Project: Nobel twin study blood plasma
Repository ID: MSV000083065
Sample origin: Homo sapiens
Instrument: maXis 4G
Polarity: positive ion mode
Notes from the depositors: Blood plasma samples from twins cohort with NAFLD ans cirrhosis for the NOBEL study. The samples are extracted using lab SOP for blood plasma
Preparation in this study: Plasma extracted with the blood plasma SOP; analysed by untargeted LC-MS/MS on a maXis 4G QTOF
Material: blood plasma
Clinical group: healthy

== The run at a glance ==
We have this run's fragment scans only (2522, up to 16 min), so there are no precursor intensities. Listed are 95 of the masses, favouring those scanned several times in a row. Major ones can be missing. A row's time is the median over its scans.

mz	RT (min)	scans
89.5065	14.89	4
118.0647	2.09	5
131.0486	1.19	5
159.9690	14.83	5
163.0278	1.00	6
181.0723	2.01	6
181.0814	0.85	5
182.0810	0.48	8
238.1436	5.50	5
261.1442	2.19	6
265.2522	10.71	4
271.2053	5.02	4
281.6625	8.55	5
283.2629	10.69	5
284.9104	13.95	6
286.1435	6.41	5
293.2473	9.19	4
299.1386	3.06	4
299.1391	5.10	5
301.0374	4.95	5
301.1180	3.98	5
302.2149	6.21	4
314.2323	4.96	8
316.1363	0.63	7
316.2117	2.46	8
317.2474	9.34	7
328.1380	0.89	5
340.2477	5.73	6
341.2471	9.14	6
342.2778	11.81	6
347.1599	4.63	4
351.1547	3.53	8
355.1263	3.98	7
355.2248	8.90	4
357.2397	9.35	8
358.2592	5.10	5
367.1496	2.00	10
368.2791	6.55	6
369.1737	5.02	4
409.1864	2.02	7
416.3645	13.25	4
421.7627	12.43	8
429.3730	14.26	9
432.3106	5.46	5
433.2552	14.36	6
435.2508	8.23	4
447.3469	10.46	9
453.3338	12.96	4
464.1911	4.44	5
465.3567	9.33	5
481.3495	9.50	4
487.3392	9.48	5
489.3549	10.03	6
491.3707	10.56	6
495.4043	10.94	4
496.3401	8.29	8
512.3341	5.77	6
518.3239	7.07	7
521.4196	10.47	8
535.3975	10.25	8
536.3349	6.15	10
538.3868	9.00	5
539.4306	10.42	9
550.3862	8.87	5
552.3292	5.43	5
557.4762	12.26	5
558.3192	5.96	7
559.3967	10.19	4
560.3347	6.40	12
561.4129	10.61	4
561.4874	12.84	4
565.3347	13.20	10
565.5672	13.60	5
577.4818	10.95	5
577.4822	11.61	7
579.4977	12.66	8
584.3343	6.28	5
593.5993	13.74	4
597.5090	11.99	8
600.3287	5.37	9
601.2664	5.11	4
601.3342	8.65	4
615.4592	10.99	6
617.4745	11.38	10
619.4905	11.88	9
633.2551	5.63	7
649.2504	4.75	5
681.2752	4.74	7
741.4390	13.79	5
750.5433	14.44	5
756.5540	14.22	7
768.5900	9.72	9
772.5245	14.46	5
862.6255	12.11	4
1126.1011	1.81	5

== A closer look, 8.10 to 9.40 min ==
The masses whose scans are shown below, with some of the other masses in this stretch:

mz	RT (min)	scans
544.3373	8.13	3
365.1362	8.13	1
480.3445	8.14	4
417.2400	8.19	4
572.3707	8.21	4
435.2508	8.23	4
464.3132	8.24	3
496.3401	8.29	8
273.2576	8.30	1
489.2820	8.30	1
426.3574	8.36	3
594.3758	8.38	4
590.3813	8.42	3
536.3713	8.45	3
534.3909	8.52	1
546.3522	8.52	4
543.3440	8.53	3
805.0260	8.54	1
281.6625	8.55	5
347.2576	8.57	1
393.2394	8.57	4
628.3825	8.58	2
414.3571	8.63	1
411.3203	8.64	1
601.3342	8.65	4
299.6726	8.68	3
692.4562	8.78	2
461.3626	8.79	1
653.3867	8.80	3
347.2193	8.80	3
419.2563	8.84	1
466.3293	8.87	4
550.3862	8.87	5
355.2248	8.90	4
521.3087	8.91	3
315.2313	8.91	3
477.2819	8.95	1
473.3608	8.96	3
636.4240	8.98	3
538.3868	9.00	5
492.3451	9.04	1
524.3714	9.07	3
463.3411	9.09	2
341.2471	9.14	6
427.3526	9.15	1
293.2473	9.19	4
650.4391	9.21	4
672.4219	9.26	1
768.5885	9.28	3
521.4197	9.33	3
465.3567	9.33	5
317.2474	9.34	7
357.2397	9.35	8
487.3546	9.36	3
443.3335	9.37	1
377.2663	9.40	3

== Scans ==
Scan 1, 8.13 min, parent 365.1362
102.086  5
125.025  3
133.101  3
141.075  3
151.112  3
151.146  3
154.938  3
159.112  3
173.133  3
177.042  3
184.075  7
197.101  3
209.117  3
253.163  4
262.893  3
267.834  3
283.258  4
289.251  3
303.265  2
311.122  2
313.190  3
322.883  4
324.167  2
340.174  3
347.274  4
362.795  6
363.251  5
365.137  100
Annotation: By mass alone: 159.112 C7H15N2O2+. No formula scored well. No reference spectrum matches.

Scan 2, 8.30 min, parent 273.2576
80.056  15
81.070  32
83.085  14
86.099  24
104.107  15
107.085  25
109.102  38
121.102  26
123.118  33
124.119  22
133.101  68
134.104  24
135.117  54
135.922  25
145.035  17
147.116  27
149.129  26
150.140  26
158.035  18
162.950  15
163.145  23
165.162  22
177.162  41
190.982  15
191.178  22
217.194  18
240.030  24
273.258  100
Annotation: Tentative composition C20H33+.

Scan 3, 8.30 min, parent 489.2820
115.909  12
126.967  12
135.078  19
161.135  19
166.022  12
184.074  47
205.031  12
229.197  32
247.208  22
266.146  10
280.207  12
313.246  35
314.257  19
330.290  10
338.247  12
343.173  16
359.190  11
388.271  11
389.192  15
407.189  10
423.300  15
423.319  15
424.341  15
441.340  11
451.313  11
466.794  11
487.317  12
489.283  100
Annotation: No formula scored well. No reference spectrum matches.

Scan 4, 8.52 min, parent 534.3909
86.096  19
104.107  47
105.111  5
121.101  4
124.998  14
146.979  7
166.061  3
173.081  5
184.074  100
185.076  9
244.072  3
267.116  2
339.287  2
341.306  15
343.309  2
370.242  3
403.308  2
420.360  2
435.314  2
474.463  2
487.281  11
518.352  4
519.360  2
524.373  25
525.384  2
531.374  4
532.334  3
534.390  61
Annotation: C28H57NO6P+; most likely C28H56NO6P as [M+H]+. No structure assigned. Likely class: Glycerophospholipids.
Peak formulas, by exact mass: m/z 86.096 C5H12N+; m/z 104.107 C5H14NO+; m/z 121.101 C9H13+; m/z 184.074 C5H15NO4P+; m/z 534.390 precursor

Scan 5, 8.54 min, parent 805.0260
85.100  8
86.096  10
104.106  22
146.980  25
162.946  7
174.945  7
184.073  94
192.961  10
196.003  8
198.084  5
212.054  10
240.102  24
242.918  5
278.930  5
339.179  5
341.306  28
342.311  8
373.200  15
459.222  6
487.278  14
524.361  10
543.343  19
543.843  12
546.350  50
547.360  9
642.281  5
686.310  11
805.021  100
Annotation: By mass alone: 104.106 C5H14NO+, 86.096 C5H12N+. Commonly read as 104.106 (choline), though other structures fit. No formula scored well. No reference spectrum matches.

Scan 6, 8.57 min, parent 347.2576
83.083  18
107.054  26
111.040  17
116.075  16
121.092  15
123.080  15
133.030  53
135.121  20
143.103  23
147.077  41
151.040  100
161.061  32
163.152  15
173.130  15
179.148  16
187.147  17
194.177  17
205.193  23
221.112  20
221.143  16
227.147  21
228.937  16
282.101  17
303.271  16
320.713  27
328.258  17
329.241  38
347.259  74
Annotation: By mass alone: 123.080 C8H11O+. No formula scored well. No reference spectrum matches.

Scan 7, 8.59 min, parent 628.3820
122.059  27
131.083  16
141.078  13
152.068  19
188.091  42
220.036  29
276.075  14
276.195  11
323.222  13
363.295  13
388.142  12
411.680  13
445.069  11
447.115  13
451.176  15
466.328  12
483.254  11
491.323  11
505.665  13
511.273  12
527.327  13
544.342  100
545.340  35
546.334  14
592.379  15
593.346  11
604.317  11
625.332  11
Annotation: Mass differences fit C6H10O5 to 466.328. By mass alone: 122.059 C7H8NO+. No formula scored well. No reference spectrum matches.

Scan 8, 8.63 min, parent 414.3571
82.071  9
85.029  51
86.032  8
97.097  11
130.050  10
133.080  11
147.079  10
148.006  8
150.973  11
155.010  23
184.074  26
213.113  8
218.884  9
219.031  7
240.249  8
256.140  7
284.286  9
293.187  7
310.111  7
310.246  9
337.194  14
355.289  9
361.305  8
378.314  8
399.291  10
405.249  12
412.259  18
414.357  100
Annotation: By mass alone: 147.079 C10H11O+, 130.050 C5H8NO3+. No formula scored well. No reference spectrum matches.

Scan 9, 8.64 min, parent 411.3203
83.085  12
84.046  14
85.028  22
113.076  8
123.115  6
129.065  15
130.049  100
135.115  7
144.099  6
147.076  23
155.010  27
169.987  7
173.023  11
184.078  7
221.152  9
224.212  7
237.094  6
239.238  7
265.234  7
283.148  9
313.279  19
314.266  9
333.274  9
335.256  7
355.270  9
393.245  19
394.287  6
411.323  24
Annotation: C23H43N2O4+; most likely C23H42N2O4 as [M+H]+. No structure assigned. Likely class: Carboxylic acids and derivatives.
Peak formulas, by exact mass: m/z 83.085 C6H11+; m/z 85.028 C4H5O2+; m/z 129.065 C5H9N2O2+; m/z 130.049 C5H8NO3+; m/z 147.076 C5H11N2O3+; m/z 221.152 C14H21O2+; m/z 333.274 C17H37N2O4+ loss of C6H6; m/z 335.256 C21H35O3+ loss of C2H8N2O; m/z 411.323 precursor

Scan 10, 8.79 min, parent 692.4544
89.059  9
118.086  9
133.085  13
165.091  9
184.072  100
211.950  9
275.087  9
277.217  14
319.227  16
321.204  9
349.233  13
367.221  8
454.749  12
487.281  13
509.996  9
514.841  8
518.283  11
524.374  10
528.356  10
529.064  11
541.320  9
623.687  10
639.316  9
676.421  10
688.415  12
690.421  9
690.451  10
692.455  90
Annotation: By mass alone: 133.085 C6H13O3+, 118.086 C5H12NO2+. No formula scored well. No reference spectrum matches.

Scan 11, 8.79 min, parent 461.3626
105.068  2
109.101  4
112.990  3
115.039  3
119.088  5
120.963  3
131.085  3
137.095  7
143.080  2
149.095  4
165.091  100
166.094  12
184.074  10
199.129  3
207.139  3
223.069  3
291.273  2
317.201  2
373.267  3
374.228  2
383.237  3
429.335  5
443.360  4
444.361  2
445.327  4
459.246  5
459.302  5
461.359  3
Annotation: Tentative composition C29H49O4+. Likely class: Prenol lipids.
Candidates for C29H48O4 [M+H]+, with the chance of each: 13'-carboxy-alpha-tocopherol, Cc1c(C)c2c(c(C)c1O)CCC(C)(CCCC(C)CCCC(C)CCCC(C)C(=O)O)O2, p=0.43; something else, p=0.57
Peak formulas, by exact mass: m/z 109.101 C8H13+; m/z 137.095 C9H13O+; m/z 165.091 C10H13O2+; m/z 429.335 C28H45O3+ loss of CH4O; m/z 461.359 precursor

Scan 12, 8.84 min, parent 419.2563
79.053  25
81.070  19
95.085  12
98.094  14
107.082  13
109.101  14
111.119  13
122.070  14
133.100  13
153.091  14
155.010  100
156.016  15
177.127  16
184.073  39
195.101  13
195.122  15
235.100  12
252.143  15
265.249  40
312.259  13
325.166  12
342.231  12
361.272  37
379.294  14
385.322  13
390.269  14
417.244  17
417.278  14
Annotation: By mass alone: 133.100 C10H13+, 122.070 C6H8N3+, 109.101 C8H13+, 95.085 C7H11+, 81.070 C6H9+. No formula scored well. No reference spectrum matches.

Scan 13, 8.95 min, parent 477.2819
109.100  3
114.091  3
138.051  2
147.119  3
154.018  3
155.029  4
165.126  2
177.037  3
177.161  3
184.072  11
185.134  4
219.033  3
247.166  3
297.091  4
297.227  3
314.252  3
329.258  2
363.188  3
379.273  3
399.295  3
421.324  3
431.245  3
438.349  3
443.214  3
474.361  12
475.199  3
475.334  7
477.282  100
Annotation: By mass alone: 114.091 C6H12NO+. No formula scored well. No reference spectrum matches.

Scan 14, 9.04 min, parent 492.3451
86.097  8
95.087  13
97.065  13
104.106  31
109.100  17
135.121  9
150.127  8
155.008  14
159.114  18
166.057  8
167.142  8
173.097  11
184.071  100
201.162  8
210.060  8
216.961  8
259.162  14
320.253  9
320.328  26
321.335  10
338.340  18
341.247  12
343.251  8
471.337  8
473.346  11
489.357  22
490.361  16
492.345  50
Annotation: Tentative composition C25H51NO6P+. A better scan would help confirm this.

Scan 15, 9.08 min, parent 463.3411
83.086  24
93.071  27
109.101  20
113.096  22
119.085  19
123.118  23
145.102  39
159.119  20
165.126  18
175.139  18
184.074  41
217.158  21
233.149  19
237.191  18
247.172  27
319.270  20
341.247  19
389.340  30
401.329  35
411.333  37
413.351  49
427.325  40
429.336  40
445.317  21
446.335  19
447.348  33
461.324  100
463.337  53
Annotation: Mass differences fit C2H2O3 to 389.340. By mass alone: 119.085 C9H11+, 109.101 C8H13+. No formula scored well. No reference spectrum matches.

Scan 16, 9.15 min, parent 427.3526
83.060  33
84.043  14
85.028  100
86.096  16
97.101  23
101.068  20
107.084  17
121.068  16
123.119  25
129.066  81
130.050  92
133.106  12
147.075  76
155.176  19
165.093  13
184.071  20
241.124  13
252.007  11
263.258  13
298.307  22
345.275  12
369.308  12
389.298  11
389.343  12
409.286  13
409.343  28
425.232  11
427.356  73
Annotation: By mass alone: 97.101 C7H13+, 85.028 C4H5O2+, 83.060 C4H7N2+. No formula scored well. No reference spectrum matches.

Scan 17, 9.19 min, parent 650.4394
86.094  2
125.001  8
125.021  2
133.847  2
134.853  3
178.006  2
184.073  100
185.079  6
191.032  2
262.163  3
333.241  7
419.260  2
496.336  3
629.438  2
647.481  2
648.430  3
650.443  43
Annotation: A weak lead: PC 25:1;O, C33H64NO9P, [M+H]+. A better scan would help confirm this.
Peak formulas, by exact mass: m/z 184.073 C5H15NO4P+; m/z 333.241 C21H33O3+; m/z 650.443 precursor

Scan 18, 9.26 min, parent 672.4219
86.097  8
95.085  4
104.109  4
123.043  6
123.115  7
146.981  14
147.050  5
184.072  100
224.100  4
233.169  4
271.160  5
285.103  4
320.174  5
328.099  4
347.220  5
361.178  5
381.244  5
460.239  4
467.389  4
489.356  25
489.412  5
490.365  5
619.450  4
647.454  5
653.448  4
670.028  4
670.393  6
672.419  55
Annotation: Comes out with scan 17, and the two masses fit one molecule, C33H64NO9P, as [M+H]+ there and [M+Na]+ here. So this ion is probably C33H64NNaO9P+.
Peak formulas, by exact mass: m/z 86.097 C5H12N+; m/z 123.043 C7H7O2+; m/z 146.981 C2H5NaO4P+; m/z 347.220 C21H31O4+; m/z 489.356 C30H49O5+; m/z 672.419 precursor

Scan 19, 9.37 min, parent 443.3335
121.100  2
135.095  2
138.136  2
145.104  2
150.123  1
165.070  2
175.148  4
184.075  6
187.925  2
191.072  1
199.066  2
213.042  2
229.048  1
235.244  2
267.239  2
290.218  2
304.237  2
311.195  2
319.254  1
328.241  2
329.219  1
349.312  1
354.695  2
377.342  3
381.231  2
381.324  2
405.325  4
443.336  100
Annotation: By mass alone: 150.123 C5H16N3O2+, 121.100 C9H13+. No formula scored well. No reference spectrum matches.

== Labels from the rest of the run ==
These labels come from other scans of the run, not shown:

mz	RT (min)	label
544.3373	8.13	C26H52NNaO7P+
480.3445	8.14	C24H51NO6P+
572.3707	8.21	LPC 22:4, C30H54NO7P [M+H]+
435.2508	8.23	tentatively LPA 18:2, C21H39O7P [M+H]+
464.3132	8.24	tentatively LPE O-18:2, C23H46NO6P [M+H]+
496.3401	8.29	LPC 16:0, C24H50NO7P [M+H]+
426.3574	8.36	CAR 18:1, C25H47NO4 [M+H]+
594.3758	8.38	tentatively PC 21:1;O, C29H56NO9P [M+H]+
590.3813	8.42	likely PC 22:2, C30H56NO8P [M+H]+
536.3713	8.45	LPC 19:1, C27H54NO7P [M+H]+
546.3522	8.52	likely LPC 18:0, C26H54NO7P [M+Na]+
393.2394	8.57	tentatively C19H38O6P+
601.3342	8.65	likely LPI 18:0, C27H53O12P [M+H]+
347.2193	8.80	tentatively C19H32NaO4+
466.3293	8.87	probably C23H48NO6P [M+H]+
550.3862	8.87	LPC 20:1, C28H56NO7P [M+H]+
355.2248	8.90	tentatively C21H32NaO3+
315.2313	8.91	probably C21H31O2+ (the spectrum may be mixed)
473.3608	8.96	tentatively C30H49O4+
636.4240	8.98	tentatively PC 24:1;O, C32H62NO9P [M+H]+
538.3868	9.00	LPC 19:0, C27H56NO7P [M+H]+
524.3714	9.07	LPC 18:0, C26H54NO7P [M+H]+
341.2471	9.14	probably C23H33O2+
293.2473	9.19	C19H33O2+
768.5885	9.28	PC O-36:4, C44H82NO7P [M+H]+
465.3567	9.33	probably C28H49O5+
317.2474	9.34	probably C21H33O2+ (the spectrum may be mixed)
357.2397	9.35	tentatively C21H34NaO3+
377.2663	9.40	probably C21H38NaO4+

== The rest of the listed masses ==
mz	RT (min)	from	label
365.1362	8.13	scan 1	no label
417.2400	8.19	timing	probably [M+H-H2O]+ of the molecule that gives 435.2508 (tentatively LPA 18:2)
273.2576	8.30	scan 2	tentatively C20H33+
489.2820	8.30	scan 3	no label
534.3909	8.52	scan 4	probably C28H56NO6P [M+H]+
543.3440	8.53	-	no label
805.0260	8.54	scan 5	no label
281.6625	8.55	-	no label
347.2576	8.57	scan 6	no label
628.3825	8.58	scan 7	no label
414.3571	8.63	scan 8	no label
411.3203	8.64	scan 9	probably C23H42N2O4 [M+H]+
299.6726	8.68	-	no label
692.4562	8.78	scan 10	no label
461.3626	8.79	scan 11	tentatively C29H49O4+
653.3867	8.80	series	probably a PEG-type polymer or detergent, in a series with steps of C2H4O
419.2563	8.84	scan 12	no label
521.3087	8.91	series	probably a PEG-type polymer or detergent, in a series with steps of C2H4O
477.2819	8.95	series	probably a PEG-type polymer or detergent, in a series with steps of C2H4O
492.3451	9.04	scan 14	tentatively C25H51NO6P+
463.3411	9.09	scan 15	no label
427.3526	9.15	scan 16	no label
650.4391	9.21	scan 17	tentatively PC 25:1;O, C33H64NO9P [M+H]+
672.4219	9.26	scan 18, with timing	probably [M+Na]+ of the molecule that gives 650.4391 (tentatively PC 25:1;O)
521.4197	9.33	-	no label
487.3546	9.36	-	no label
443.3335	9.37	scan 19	no label

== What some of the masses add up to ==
- At 8.23 min, 2 masses probably come from one molecule, tentatively LPA 18:2 (C21H39O7P): 435.2508 [M+H]+ and 417.2400 [M+H-H2O]+.
- At 9.21 min, 2 masses probably come from one molecule, tentatively PC 25:1;O (C33H64NO9P): 650.4391 [M+H]+ and 672.4219 [M+Na]+.